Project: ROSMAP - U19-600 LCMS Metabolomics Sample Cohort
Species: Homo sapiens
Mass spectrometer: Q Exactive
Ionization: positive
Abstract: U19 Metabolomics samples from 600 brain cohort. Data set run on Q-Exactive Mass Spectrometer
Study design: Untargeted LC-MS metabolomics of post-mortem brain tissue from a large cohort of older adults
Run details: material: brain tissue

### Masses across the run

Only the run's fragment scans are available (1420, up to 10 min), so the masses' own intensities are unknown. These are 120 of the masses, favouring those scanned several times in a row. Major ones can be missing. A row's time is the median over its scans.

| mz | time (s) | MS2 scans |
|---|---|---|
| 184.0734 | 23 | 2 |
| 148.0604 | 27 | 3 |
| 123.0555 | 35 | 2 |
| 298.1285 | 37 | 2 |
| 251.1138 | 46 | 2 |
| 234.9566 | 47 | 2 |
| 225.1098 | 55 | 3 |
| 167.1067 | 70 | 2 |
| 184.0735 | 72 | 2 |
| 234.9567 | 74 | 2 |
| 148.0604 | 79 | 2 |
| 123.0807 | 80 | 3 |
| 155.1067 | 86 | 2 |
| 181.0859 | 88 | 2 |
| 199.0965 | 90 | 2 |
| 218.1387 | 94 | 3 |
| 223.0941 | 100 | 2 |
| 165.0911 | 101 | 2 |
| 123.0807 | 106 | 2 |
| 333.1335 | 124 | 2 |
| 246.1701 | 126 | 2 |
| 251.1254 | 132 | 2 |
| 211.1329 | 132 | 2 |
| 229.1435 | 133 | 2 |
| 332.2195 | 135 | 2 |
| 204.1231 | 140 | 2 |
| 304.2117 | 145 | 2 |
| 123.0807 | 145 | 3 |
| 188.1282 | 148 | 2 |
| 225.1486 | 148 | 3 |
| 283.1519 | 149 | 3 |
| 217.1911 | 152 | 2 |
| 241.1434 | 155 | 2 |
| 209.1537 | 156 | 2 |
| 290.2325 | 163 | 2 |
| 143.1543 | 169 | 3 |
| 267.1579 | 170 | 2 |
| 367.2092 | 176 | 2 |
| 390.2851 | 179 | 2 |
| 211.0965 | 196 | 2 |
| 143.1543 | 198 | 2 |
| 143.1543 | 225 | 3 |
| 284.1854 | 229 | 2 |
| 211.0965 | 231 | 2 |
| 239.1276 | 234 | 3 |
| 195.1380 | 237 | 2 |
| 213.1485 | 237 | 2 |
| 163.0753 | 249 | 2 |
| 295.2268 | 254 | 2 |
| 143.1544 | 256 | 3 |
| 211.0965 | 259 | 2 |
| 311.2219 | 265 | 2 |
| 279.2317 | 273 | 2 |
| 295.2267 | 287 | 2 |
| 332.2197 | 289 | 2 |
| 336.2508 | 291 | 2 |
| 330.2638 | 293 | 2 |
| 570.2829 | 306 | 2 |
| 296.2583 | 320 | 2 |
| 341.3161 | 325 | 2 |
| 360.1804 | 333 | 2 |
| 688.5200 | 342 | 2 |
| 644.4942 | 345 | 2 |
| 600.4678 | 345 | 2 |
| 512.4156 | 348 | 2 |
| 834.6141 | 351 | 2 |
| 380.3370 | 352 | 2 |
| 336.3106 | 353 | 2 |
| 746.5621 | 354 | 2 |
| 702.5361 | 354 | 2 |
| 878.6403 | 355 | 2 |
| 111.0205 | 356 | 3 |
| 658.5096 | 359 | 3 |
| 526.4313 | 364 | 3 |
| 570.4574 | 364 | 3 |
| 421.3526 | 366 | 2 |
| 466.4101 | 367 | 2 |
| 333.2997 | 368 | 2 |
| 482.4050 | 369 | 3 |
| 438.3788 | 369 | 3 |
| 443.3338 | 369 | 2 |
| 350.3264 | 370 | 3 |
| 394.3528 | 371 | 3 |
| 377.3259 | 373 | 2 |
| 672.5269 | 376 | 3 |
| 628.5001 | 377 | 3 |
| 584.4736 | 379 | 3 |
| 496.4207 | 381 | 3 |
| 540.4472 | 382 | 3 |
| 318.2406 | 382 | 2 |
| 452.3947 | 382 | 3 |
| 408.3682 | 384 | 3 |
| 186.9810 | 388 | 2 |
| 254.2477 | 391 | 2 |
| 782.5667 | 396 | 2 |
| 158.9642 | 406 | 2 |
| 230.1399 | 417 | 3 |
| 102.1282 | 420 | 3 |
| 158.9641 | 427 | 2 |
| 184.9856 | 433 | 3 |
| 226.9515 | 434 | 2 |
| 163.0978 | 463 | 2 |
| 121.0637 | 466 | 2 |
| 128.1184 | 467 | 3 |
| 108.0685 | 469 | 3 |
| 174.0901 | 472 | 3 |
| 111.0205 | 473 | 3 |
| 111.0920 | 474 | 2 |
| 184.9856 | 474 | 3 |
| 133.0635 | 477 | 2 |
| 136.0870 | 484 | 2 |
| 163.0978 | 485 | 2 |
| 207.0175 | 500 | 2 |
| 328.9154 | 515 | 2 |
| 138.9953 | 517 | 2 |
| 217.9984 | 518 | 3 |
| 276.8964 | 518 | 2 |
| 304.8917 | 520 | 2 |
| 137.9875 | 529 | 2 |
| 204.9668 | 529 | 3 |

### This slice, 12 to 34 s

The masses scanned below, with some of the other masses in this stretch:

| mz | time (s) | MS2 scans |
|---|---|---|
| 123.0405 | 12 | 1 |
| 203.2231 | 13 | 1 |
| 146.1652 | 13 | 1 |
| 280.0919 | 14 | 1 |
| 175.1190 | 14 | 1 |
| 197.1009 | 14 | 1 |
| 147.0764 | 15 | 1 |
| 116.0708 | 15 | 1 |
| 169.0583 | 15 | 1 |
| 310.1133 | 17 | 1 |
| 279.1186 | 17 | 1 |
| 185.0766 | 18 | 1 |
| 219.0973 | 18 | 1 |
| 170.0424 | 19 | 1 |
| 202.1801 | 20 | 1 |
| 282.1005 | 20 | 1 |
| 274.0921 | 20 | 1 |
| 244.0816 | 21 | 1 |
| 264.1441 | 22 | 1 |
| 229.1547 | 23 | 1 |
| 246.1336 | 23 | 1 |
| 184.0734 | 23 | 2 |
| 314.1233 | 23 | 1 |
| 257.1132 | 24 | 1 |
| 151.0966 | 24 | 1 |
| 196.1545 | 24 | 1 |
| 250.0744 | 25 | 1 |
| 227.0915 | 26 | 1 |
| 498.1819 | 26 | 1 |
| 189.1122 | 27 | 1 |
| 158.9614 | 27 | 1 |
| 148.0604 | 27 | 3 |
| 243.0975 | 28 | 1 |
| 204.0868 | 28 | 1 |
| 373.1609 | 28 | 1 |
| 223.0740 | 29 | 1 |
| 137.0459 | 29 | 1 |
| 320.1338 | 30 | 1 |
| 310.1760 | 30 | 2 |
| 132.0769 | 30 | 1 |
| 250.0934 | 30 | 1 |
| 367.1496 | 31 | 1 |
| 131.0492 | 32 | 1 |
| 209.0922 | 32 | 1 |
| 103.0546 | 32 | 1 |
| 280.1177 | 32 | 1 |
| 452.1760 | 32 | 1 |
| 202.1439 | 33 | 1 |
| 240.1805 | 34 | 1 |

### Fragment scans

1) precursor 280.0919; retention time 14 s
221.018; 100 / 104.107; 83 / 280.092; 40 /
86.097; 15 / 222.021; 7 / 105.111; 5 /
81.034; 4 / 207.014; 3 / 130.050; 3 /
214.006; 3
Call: C8H20NO6P, seen as [M+Na]+; assigned to Glycero-3-phosphocholine, C[N+](C)(C)CCOP(=O)([O-])OCC(O)CO. Estimated probability 0.96. Class: Glycerophospholipids.
Candidates for C8H20NO6P [M+Na]+, with the chance of each:
Glycero-3-phosphocholine, C[N+](C)(C)CCOP(=O)([O-])OCC(O)CO (96%)
not listed (4%)
Annotated peaks:
81.034 C5H5O+
86.097 C5H12N+ loss of C3H8NaO6P
104.107 C5H14NO+ choline
221.018 C5H11NaO6P+ loss of C3H9N
280.092 precursor

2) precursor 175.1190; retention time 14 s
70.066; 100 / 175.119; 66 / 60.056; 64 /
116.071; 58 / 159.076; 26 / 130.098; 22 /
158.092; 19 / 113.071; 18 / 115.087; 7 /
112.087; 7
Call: Level 2: Arginine | C6H14N4O2 | [M+H]+ | N=C(N)NCCCC(N)C(=O)O. Compound class: Carboxylic acids and derivatives.
Annotated peaks:
70.066 C4H8N+ loss of C2H7N3O2
112.087 C5H10N3+ loss of CH5NO2
113.071 C5H9N2O+ loss of CH6N2O
115.087 C5H11N2O+ loss of CH4N2O
116.071 C5H10NO2+ loss of CH5N3
130.098 C5H12N3O+ loss of CH3NO
158.092 C6H12N3O2+ loss of NH3
175.119 precursor

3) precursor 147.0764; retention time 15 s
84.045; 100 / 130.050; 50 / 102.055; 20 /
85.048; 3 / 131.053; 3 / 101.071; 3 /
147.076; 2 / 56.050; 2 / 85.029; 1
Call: Glutamine, C5H10N2O3, [M+H]+, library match (level 2). SMILES NC(CCC(=N)O)C(=O)O. Compound class: Organic acids and derivatives / Carboxylic acids and derivatives.
Annotated peaks:
56.050 C3H6N+ loss of C2H5NO3
84.045 C4H6NO+ loss of CH5NO2
85.029 C4H5O2+ loss of CH6N2O
101.071 C4H9N2O+ loss of CH2O2
102.055 C4H8NO2+ loss of CH3NO
130.050 C5H8NO3+ loss of NH3
147.076 precursor

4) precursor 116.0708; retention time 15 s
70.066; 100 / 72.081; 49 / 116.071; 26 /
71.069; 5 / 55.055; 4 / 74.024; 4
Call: Ion formula C5H10NO2+; adduct and structure open. Estimated probability 1.00. Class: Carboxylic acids and derivatives. Possibly formed in the source.
Annotated peaks:
70.066 C4H8N+ loss of CH2O2
72.081 C4H10N+ loss of CO2
116.071 precursor

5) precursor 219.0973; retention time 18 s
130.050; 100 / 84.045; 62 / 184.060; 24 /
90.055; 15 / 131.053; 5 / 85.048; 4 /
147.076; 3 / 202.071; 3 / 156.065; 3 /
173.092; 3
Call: C8H15N2O5+; most likely C8H14N2O5 as [M+H]+. No structure assigned. Estimated probability 0.97. Class: Carboxylic acids and derivatives.
Candidates for C8H14N2O5 [M+H]+, with the chance of each:
N-lactoylglutamine, CC(O)C(=O)NC(CCC(N)=O)C(=O)O (49%)
not listed (51%)
Annotated peaks:
84.045 C4H6NO+ loss of C4H9NO4
90.055 C3H8NO2+ loss of C5H7NO3
130.050 C5H8NO3+ loss of C3H7NO2
184.060 C8H10NO4+ loss of H2O + NH3

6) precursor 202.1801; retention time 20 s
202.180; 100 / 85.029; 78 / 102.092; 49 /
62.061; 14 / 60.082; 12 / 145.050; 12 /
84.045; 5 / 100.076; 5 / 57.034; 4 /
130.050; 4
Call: Ion formula C11H24NO2+; adduct and structure open. Estimated probability 0.92.
Annotated peaks:
57.034 C3H5O+ loss of C8H19NO
60.082 C3H10N+ loss of C8H14O2
62.061 C2H8NO+ loss of C9H16O
84.045 C4H6NO+
85.029 C4H5O2+
100.076 C5H10NO+ loss of C6H14O
102.092 C5H12NO+ loss of C6H12O
202.180 precursor

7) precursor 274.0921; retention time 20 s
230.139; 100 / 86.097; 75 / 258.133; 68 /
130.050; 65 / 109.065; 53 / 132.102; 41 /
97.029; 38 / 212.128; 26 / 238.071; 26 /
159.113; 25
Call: C11H16NO7+; most likely C11H17NO8 as [M+H-H2O]+. No structure assigned. This scan alone may not settle the call. Estimated probability 0.71.
Candidates, with the chance of each:
5-N-Acetyl-2-deoxy-2,3-didehydro-neuraminic acid, CC(=O)NC1C(O)C=C(C(=O)O)OC1C(O)C(O)CO as [M+H-H2O]+ (23%)
N-acetylneuraminate, CC(=O)NC1C(O)CC(O)(C(=O)O)OC1C(O)C(O)CO as [M+H-2H2O]+ (18%)
not listed (59%)
Annotated peaks:
86.097 C5H12N+ loss of C6H4O7
97.029 C5H5O2+ loss of C6H11NO5
109.065 C7H9O+ loss of C4H7NO6
130.050 C5H8NO3+ loss of C6H8O4
238.071 C11H12NO5+ loss of 2 H2O

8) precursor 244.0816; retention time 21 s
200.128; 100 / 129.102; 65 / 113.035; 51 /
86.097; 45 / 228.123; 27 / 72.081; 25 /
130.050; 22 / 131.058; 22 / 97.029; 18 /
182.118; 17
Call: Tentative composition C10H14NO6+. This ion alone may not settle the call. Some main peaks are unassigned, so the spectrum may be mixed.

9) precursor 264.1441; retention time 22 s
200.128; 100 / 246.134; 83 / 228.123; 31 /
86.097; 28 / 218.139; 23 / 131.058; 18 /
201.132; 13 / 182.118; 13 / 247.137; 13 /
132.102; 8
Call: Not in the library, but it fragments like a known compound (CC(C)CC(NC(C=O)C(O)C(O)C(O)CO)C(=O)O) offset by -30.0106 = -CH2O. Ion C11H22NO6+, neutral C11H21NO6. The scaffold is a hypothesis.
Annotated peaks:
86.097 C5H12N+ loss of C6H10O6
132.102 C6H14NO2+ loss of C5H8O4
182.118 C10H16NO2+
200.128 C10H18NO3+ loss of CH2O2 + H2O
218.139 C10H20NO4+ loss of CH2O2
228.123 C11H18NO4+ loss of 2 H2O
246.134 C11H20NO5+ loss of H2O

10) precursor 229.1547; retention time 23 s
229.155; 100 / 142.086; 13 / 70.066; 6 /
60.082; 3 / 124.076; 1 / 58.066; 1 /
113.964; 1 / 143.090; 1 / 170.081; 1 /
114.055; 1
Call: [M]+ of C11H21N2O3, probably Tmap, CC(C(=O)N1CCCC1C(=O)[O-])[N+](C)(C)C. Estimated probability 0.70. Class: Carboxylic acids and derivatives.
Candidates for C11H20N2O3 [M]+, with the chance of each:
Tmap, CC(C(=O)N1CCCC1C(=O)[O-])[N+](C)(C)C (70%)
not listed (30%)
Annotated peaks:
58.066 C3H8N+ loss of C8H13NO3
60.082 C3H10N+ protonated trimethylamine
70.066 C4H8N+ pyrrolinium (proline/pyrrolidine immonium)
114.055 C5H8NO2+ loss of C6H13NO
124.076 C7H10NO+ loss of C4H11NO2
142.086 C7H12NO2+ loss of C4H9NO
170.081 C8H12NO3+ loss of C3H9N
229.155 precursor

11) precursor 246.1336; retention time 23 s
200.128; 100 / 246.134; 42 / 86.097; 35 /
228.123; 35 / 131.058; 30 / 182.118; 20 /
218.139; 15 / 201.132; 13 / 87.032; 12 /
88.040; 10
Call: Ion formula C11H20NO5+; adduct and structure open. Estimated probability 1.00. Class: Carboxylic acids and derivatives.
Annotated peaks:
86.097 C5H12N+ loss of C6H8O5
88.040 C3H6NO2+ loss of C8H14O3
182.118 C10H16NO2+ loss of CH2O2 + H2O
200.128 C10H18NO3+ loss of CH2O2
218.139 C10H20NO4+ loss of CO
228.123 C11H18NO4+ loss of H2O
246.134 precursor

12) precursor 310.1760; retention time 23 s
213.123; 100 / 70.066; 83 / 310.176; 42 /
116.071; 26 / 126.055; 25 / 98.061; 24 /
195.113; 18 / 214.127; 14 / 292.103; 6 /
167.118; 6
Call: [M+H]+ of C15H23N3O4; probably Pro-Pro-Pro, O=C(O)C1CCCN1C(=O)C1CCCN1C(=O)C1CCCN1 or a near isomer. Estimated probability 0.77. Class: Polypeptides.
Annotated peaks:
70.066 C4H8N+
98.061 C5H8NO+
116.071 C5H10NO2+ loss of C10H14N2O2
126.055 C6H8NO2+ loss of C9H16N2O2
167.118 C9H15N2O+ loss of C6H9NO3
195.113 C10H15N2O2+ loss of C5H9NO2
213.123 C10H17N2O3+ loss of C5H7NO
310.176 precursor

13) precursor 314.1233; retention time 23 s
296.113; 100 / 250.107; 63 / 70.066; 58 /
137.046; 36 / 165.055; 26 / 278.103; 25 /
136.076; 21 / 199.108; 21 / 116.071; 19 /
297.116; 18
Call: C14H20NO7+; most likely C14H19NO7 as [M+H]+. No structure assigned. Estimated probability 0.73.
Candidates for C14H19NO7 [M+H]+, with the chance of each:
O=C(O)C(Cc1ccc(O)cc1)NCC1(O)OCC(O)C1O (in silico) (15%)
O=C(O)C(Cc1ccc(O)cc1)NCC(=O)C(O)C(O)CO (in silico) (3%)
not listed (82%)
Annotated peaks:
70.066 C4H8N+
116.071 C5H10NO2+ loss of C9H10O5
136.076 C8H10NO+ loss of C6H10O6
165.055 C9H9O3+ loss of C5H11NO4
250.107 C13H16NO4+ loss of CH2O2 + H2O
278.103 C14H16NO5+ loss of 2 H2O
296.113 C14H18NO6+ loss of H2O

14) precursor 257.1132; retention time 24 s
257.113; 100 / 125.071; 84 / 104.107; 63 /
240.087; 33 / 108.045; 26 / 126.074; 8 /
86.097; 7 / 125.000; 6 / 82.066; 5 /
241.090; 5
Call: [M+H]+ of C11H16N2O5; best candidate, uncertain: 1-(beta-Ribofuranosyl)-1,4-dihydronicotinamide, NC(=O)C1=CN(C2OC(CO)C(O)C2O)C=CC1. Estimated probability 0.52.
Candidates for C11H16N2O5 [M+H]+, with the chance of each:
1-(beta-Ribofuranosyl)-1,4-dihydronicotinamide, NC(=O)C1=CN(C2OC(CO)C(O)C2O)C=CC1 (52%)
O=C(NC1OC(CO)C(O)C1O)C1=CN=CCC1 (4%)
not listed (44%)
Annotated peaks:
82.066 C5H8N+ loss of C6H9NO5
86.097 C5H12N+ loss of C6H5NO5
104.107 C5H14NO+ loss of C6H3NO4
108.045 C6H6NO+ loss of C5H11NO4
125.071 C6H9N2O+ loss of C5H8O4
240.087 C11H14NO5+ loss of NH3
257.113 precursor

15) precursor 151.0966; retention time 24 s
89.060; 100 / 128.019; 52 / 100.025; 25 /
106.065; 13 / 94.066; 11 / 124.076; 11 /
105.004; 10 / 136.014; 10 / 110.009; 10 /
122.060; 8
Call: [M+H]+ of C6H14O4, probably Triethylene glycol, OCCOCCOCCO.

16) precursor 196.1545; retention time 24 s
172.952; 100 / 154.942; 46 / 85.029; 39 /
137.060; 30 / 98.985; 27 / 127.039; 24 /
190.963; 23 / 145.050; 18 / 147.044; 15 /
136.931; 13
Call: No confident formula. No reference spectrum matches.

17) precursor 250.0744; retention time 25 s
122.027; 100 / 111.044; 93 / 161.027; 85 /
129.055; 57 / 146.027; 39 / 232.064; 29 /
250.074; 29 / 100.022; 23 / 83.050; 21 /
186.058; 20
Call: C9H16NO5S+; most likely C9H15NO5S as [M+H]+. No structure assigned. Estimated probability 0.96. Class: Carboxylic acids and derivatives.
Candidates for C9H15NO5S [M+H]+, with the chance of each:
CCC(=O)CC(SCC(N)C(=O)O)C(=O)O (in silico) (12%)
not listed (88%)
Annotated peaks:
83.050 C5H7O+ loss of C4H9NO4S
100.022 C4H6NS+ loss of C5H10O5
111.044 C6H7O2+ loss of C3H9NO3S
122.027 C3H8NO2S+ loss of C6H8O3
129.055 C6H9O3+ loss of C3H7NO2S
146.027 C5H8NO2S+ loss of C4H8O3
161.027 C6H9O3S+ loss of C3H7NO2
186.058 C8H12NO2S+ loss of CH2O2 + H2O
232.064 C9H14NO4S+ loss of H2O
250.074 precursor

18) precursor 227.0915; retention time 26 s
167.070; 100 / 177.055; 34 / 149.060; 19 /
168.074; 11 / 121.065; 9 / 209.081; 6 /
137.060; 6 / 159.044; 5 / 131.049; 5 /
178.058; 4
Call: C11H15O5+; most likely C11H14O5 as [M+H]+. No structure assigned. Estimated probability 0.97.
Annotated peaks:
121.065 C8H9O+ loss of C3H6O4
131.049 C9H7O+
137.060 C8H9O2+ loss of C3H6O3
149.060 C9H9O2+ loss of C2H6O3
159.044 C10H7O2+
167.070 C9H11O3+ loss of C2H4O2
177.055 C10H9O3+
209.081 C11H13O4+ loss of H2O

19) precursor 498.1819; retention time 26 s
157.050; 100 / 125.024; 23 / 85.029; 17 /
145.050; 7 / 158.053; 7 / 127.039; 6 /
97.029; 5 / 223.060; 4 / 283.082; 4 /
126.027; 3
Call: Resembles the [M+NH4]+ spectrum of Orcinol gentiobioside (Cc1cc(O)cc(OC2OC(COC3OC(CO)C(O)C(O)C3O)C(O)C(O)C2O)c1, m/z 466.1919); the precursor differs by +O2. So [M+NH4]+ of C19H28O14. The formula is firmer than the structure.
Annotated peaks:
85.029 C4H5O2+
97.029 C5H5O2+
127.039 C6H7O3+
145.050 C6H9O4+
157.050 C7H9O4+
223.060 C11H11O5+

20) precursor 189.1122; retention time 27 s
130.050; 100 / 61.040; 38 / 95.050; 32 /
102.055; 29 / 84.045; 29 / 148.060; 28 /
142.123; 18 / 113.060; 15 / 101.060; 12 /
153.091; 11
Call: C9H17O4+; most likely C9H16O4 as [M+H]+. No structure assigned. Some main peaks are unassigned, so the spectrum may be mixed.

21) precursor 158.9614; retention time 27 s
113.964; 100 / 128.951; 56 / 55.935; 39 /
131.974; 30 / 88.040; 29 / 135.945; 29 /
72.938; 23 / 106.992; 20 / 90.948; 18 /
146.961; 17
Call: Reads as salt cluster ion. Estimated probability 0.80.

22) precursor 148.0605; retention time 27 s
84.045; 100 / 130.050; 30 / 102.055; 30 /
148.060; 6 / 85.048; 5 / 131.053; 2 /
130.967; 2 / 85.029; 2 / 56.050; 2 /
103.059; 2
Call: Putatively glutamic acid (C5H9NO4, [M+H]+): NC(CCC(=O)O)C(=O)O. Class: Carboxylic acids and derivatives.
Annotated peaks:
56.050 C3H6N+ loss of C2H4O4
84.045 C4H6NO+ loss of CH2O2 + H2O
85.029 C4H5O2+ loss of CH5NO2
102.055 C4H8NO2+ loss of CH2O2
130.050 C5H8NO3+ loss of H2O
148.060 precursor

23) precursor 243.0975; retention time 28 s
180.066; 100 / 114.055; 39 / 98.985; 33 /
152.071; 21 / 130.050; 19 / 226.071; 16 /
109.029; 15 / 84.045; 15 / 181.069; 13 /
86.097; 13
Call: C10H15N2O5+; most likely C10H14N2O5 as [M+H]+. No structure assigned. Estimated probability 0.92. Class: Carboxylic acids and derivatives.
Candidates for C10H14N2O5 [M+H]+, with the chance of each:
C#CCC(NC(=O)CCC(N)C(=O)O)C(=O)O (30%)
not listed (70%)
Annotated peaks:
84.045 C4H6NO+ loss of C6H9NO4
86.097 C5H12N+ loss of C5H3NO5
109.029 C6H5O2+ loss of C4H10N2O3
114.055 C5H8NO2+ loss of C5H7NO3
130.050 C5H8NO3+ loss of C5H7NO2
152.071 C8H10NO2+ loss of C2H5NO3
180.066 C9H10NO3+ loss of CH5NO2
226.071 C10H12NO5+ loss of NH3

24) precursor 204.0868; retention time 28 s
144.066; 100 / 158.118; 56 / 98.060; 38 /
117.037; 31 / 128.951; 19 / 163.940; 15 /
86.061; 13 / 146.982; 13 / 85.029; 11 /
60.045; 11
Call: C8H14NO5+; most likely C8H13NO5 as [M+H]+. No structure assigned. Estimated probability 0.93. Class: Carboxylic acids and derivatives.
Candidates for C8H13NO5 [M+H]+, with the chance of each:
N2-Acetyl-aminoadipate, CC(=O)NC(CCCC(=O)O)C(=O)O (31%)
not listed (69%)
Annotated peaks:
60.045 C2H6NO+ loss of C6H8O4
85.029 C4H5O2+ loss of C4H9NO3
86.061 C4H8NO+ loss of C4H6O4
98.060 C5H8NO+ loss of C3H6O4
144.066 C6H10NO3+ loss of C2H4O2

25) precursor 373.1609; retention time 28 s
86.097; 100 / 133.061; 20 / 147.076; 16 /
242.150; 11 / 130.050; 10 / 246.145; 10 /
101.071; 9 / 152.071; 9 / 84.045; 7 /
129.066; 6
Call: Fragments with one fitting formula: 152.071 C8H10NO2+, 130.050 C5H8NO3+, 129.066 C5H9N2O2+, 101.071 C4H9N2O+, 86.097 C5H12N+, 84.045 C4H6NO+. Tentative formulas, best first: C16H25N2O8+, score 0.15. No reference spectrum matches.

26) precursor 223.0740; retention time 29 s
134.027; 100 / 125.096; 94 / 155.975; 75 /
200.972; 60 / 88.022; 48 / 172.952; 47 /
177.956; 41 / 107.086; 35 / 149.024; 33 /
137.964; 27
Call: [M+H]+ of C7H14N2O4S, probably Cystathionine, NC(CCSCC(N)C(=O)O)C(=O)O. Some main peaks are unassigned, so the spectrum may be mixed.

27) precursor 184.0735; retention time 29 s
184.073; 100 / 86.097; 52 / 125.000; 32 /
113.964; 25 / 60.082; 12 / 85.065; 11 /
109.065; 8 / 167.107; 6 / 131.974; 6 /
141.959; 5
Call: Ion formula C5H15NO4P+; adduct and structure open. Estimated probability 1.00. Class: Organonitrogen compounds.
Annotated peaks:
60.082 C3H10N+ loss of C2H5O4P
85.065 C5H9O+
86.097 C5H12N+ loss of H3PO4
125.000 C2H6O4P+ loss of C3H9N
184.073 precursor

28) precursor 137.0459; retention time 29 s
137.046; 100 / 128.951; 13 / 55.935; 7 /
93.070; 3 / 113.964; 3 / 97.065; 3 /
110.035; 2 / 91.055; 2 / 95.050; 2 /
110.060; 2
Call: C5H5N4O+; most likely C5H4N4O as [M+H]+. No structure assigned.

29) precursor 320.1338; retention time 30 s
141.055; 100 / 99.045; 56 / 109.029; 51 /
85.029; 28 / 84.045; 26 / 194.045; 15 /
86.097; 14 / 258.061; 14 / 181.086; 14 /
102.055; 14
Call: Ion formula C13H22NO8+; adduct and structure open. Estimated probability 1.00. Class: Organooxygen compounds.
Annotated peaks:
85.029 C4H5O2+
99.045 C5H7O2+
109.029 C6H5O2+
141.055 C7H9O3+ loss of C6H13NO5
181.086 C10H13O3+ loss of C3H9NO5
258.061 C10H12NO7+

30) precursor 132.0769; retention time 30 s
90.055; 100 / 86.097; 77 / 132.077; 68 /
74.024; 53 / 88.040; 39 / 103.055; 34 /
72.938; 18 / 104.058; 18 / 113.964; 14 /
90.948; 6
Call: [M+H]+ of C4H9N3O2, probably Creatine, CN(CC(=O)O)C(=N)N. Estimated probability 0.85. Class: Carboxylic acids and derivatives.
Candidates for C4H9N3O2 [M+H]+, with the chance of each:
Creatine, CN(CC(=O)O)C(=N)N (85%)
not listed (15%)
Annotated peaks:
74.024 C2H4NO2+ loss of C2H6N2
88.040 C3H6NO2+ loss of CH4N2
90.055 C3H8NO2+ loss of CH2N2
132.077 precursor

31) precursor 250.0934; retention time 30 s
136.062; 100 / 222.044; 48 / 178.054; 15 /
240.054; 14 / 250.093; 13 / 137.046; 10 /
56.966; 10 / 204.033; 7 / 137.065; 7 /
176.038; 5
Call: Ion formula C10H12N5O3+; adduct and structure open. This scan alone may not settle the call. Estimated probability 0.98.
Annotated peaks:
136.062 C5H6N5+ loss of C5H6O3
137.046 C5H5N4O+ loss of C5H7NO2
250.093 precursor

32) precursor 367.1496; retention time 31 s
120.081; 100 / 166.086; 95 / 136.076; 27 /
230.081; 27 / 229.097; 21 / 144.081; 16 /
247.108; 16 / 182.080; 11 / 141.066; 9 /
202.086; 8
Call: C17H23N2O7+; most likely C17H22N2O7 as [M+H]+. No structure assigned. Estimated probability 0.76.
Candidates for C17H22N2O7 [M+H]+, with the chance of each:
Tryptophan 2-C-mannoside, NC(Cc1c(C2OC(CO)C(O)C(O)C2O)[nH]c2ccccc12)C(=O)O (28%)
1-beta-D-Glucopyranosyl-L-tryptophan, NC(Cc1cn(C2OC(CO)C(O)C(O)C2O)c2ccccc12)C(=O)O (7%)
not listed (65%)
Annotated peaks:
120.081 C8H10N+
136.076 C8H10NO+
141.066 C6H9N2O2+
144.081 C10H10N+
166.086 C9H12NO2+
230.081 C13H12NO3+ loss of C4H11NO4
247.108 C13H15N2O3+ loss of C4H8O4

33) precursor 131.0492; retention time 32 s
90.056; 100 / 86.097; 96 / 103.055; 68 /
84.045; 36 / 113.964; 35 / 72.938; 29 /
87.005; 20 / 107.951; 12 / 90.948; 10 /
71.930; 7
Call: Mass differences fit CO to 103.055. Fragments with one fitting formula: 103.055 C8H7+. No confident formula. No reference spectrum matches.

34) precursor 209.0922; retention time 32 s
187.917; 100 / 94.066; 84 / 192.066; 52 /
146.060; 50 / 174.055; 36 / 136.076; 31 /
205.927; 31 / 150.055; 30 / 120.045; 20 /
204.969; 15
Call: C10H12N2O3, seen as [M+H]+; assigned to Kynurenine, Nc1ccccc1C(=O)CC(N)C(=O)O. Estimated probability 0.99. Class: Organooxygen compounds.
Candidates for C10H12N2O3 [M+H]+, with the chance of each:
Kynurenine, Nc1ccccc1C(=O)CC(N)C(=O)O (99%)
not listed (1%)
Annotated peaks:
94.066 C6H8N+ loss of C4H5NO3
120.045 C7H6NO+ loss of C3H7NO2
136.076 C8H10NO+ loss of C2H3NO2
146.060 C9H8NO+ loss of CH5NO2
150.055 C8H8NO2+ loss of C2H5NO
174.055 C10H8NO2+ loss of H2O + NH3
192.066 C10H10NO3+ loss of NH3

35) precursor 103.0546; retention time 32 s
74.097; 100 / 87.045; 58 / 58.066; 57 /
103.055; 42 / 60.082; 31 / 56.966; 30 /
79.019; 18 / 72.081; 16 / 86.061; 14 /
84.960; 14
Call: Tentative composition C8H7+. The call may need more than this one scan.

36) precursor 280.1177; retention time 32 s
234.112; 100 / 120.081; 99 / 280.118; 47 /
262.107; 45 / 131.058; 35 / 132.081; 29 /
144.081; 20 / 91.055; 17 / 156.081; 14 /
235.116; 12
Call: Ion formula C14H18NO5+; adduct and structure open. Estimated probability 0.99. Class: Carboxylic acids and derivatives.
Annotated peaks:
91.055 C7H7+ loss of C7H11NO5
120.081 C8H10N+ loss of C6H8O5
132.081 C9H10N+ loss of C5H8O5
144.081 C10H10N+ loss of C4H8O5
156.081 C11H10N+ loss of C3H8O5
234.112 C13H16NO3+ loss of CH2O2
262.107 C14H16NO4+ loss of H2O
280.118 precursor

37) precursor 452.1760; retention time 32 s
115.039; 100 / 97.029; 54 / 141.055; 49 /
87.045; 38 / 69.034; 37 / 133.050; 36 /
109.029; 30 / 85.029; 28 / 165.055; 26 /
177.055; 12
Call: Tentatively COc1cc(OC2OC(COC3OCC(O)(CO)C3O)C(O)C(O)C2O)ccc1O or a related isomer (C18H26O12, [M+NH4]+). Estimated probability 0.52.
Candidates for C18H26O12 [M+NH4]+, with the chance of each:
COc1cc(OC2OC(COC3OCC(O)(CO)C3O)C(O)C(O)C2O)ccc1O (32%)
COc1cc(OC2OC(CO)C(O)C(O)C2OC2OCC(O)(CO)C2O)ccc1O (5%)
not listed (63%)
Annotated peaks:
69.034 C4H5O+
85.029 C4H5O2+
87.045 C4H7O2+
97.029 C5H5O2+
109.029 C6H5O2+
115.039 C5H7O3+
133.050 C5H9O4+
141.055 C7H9O3+
165.055 C9H9O3+
177.055 C10H9O3+

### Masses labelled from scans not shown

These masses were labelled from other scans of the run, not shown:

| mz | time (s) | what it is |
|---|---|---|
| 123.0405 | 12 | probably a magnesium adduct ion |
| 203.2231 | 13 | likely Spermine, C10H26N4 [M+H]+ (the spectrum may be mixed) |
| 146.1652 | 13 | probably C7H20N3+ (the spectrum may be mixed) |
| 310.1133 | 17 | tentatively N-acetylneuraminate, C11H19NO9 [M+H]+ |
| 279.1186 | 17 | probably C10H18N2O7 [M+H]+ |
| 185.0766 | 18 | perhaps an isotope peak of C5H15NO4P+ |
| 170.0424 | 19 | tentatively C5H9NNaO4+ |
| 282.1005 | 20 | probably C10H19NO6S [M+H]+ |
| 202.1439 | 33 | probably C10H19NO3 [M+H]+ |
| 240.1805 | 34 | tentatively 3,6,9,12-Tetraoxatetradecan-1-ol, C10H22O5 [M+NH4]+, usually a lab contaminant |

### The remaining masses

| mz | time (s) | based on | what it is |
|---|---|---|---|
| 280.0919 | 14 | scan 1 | Glycero-3-phosphocholine, C8H20NO6P [M+Na]+ |
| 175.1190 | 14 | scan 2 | putatively Arginine, C6H14N4O2 [M+H]+ |
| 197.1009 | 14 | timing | probably [M+Na]+ of the molecule that gives 175.1190 (putatively Arginine) |
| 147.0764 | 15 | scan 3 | putatively Glutamine, C5H10N2O3 [M+H]+ |
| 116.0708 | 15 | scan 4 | C5H10NO2+ |
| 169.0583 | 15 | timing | probably [M+Na]+ of the molecule that gives 147.0764 (putatively Glutamine) |
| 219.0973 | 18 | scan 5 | probably C8H14N2O5 [M+H]+ |
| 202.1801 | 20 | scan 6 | C11H24NO2+ |
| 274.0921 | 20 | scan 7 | probably C11H17NO8 [M+H-H2O]+ |
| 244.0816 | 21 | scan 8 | tentatively C10H14NO6+ (the spectrum may be mixed) |
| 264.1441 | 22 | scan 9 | C11H22NO6+ |
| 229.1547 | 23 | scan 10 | likely Tmap, C11H21N2O3 [M]+ |
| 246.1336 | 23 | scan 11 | C11H20NO5+ |
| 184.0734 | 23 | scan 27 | C5H15NO4P+ |
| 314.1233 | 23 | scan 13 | probably C14H19NO7 [M+H]+ |
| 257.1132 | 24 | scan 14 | tentatively 1-(beta-Ribofuranosyl)-1,4-dihydronicotinamide, C11H16N2O5 [M+H]+ |
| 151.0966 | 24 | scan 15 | likely Triethylene glycol, C6H14O4 [M+H]+, usually a lab contaminant |
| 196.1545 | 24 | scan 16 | unassigned |
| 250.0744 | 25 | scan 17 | probably C9H15NO5S [M+H]+ |
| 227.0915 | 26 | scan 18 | probably C11H14O5 [M+H]+ |
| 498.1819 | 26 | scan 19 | probably C19H28O14 [M+NH4]+ |
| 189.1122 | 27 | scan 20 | probably C9H16O4 [M+H]+ (the spectrum may be mixed) |
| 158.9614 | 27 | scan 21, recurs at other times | probably a salt cluster ion (perhaps background, or a peak's tail) |
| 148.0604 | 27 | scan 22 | putatively glutamic acid, C5H9NO4 [M+H]+ |
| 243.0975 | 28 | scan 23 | probably C10H14N2O5 [M+H]+ |
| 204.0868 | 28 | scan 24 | probably C8H13NO5 [M+H]+ |
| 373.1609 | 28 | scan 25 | unassigned |
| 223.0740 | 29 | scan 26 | likely Cystathionine, C7H14N2O4S [M+H]+ (the spectrum may be mixed) |
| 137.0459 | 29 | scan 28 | probably C5H4N4O [M+H]+ |
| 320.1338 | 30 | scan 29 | C13H22NO8+ |
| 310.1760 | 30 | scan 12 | likely Pro-Pro-Pro or an isomer, C15H23N3O4 [M+H]+ |
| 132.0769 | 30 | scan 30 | likely Creatine, C4H9N3O2 [M+H]+ |
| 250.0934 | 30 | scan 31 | probably C10H12N5O3+ |
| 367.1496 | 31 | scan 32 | probably C17H22N2O7 [M+H]+ |
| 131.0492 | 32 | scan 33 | unassigned |
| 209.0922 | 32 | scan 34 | Kynurenine, C10H12N2O3 [M+H]+ |
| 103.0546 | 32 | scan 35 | tentatively C8H7+ |
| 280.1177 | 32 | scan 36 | C14H18NO5+ |
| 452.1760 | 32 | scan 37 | tentatively COc1cc(OC2OC(COC3OCC(O)(CO)C3O)C(O)C(O)C2O)ccc1O or an isomer, C18H26O12 [M+NH4]+ |

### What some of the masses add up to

- At 14 s, 2 masses probably come from one molecule, putatively Arginine (C6H14N4O2): 175.1190 [M+H]+ and 197.1009 [M+Na]+.
- At 15 s, 2 masses probably come from one molecule, putatively Glutamine (C5H10N2O3): 147.0764 [M+H]+ and 169.0583 [M+Na]+.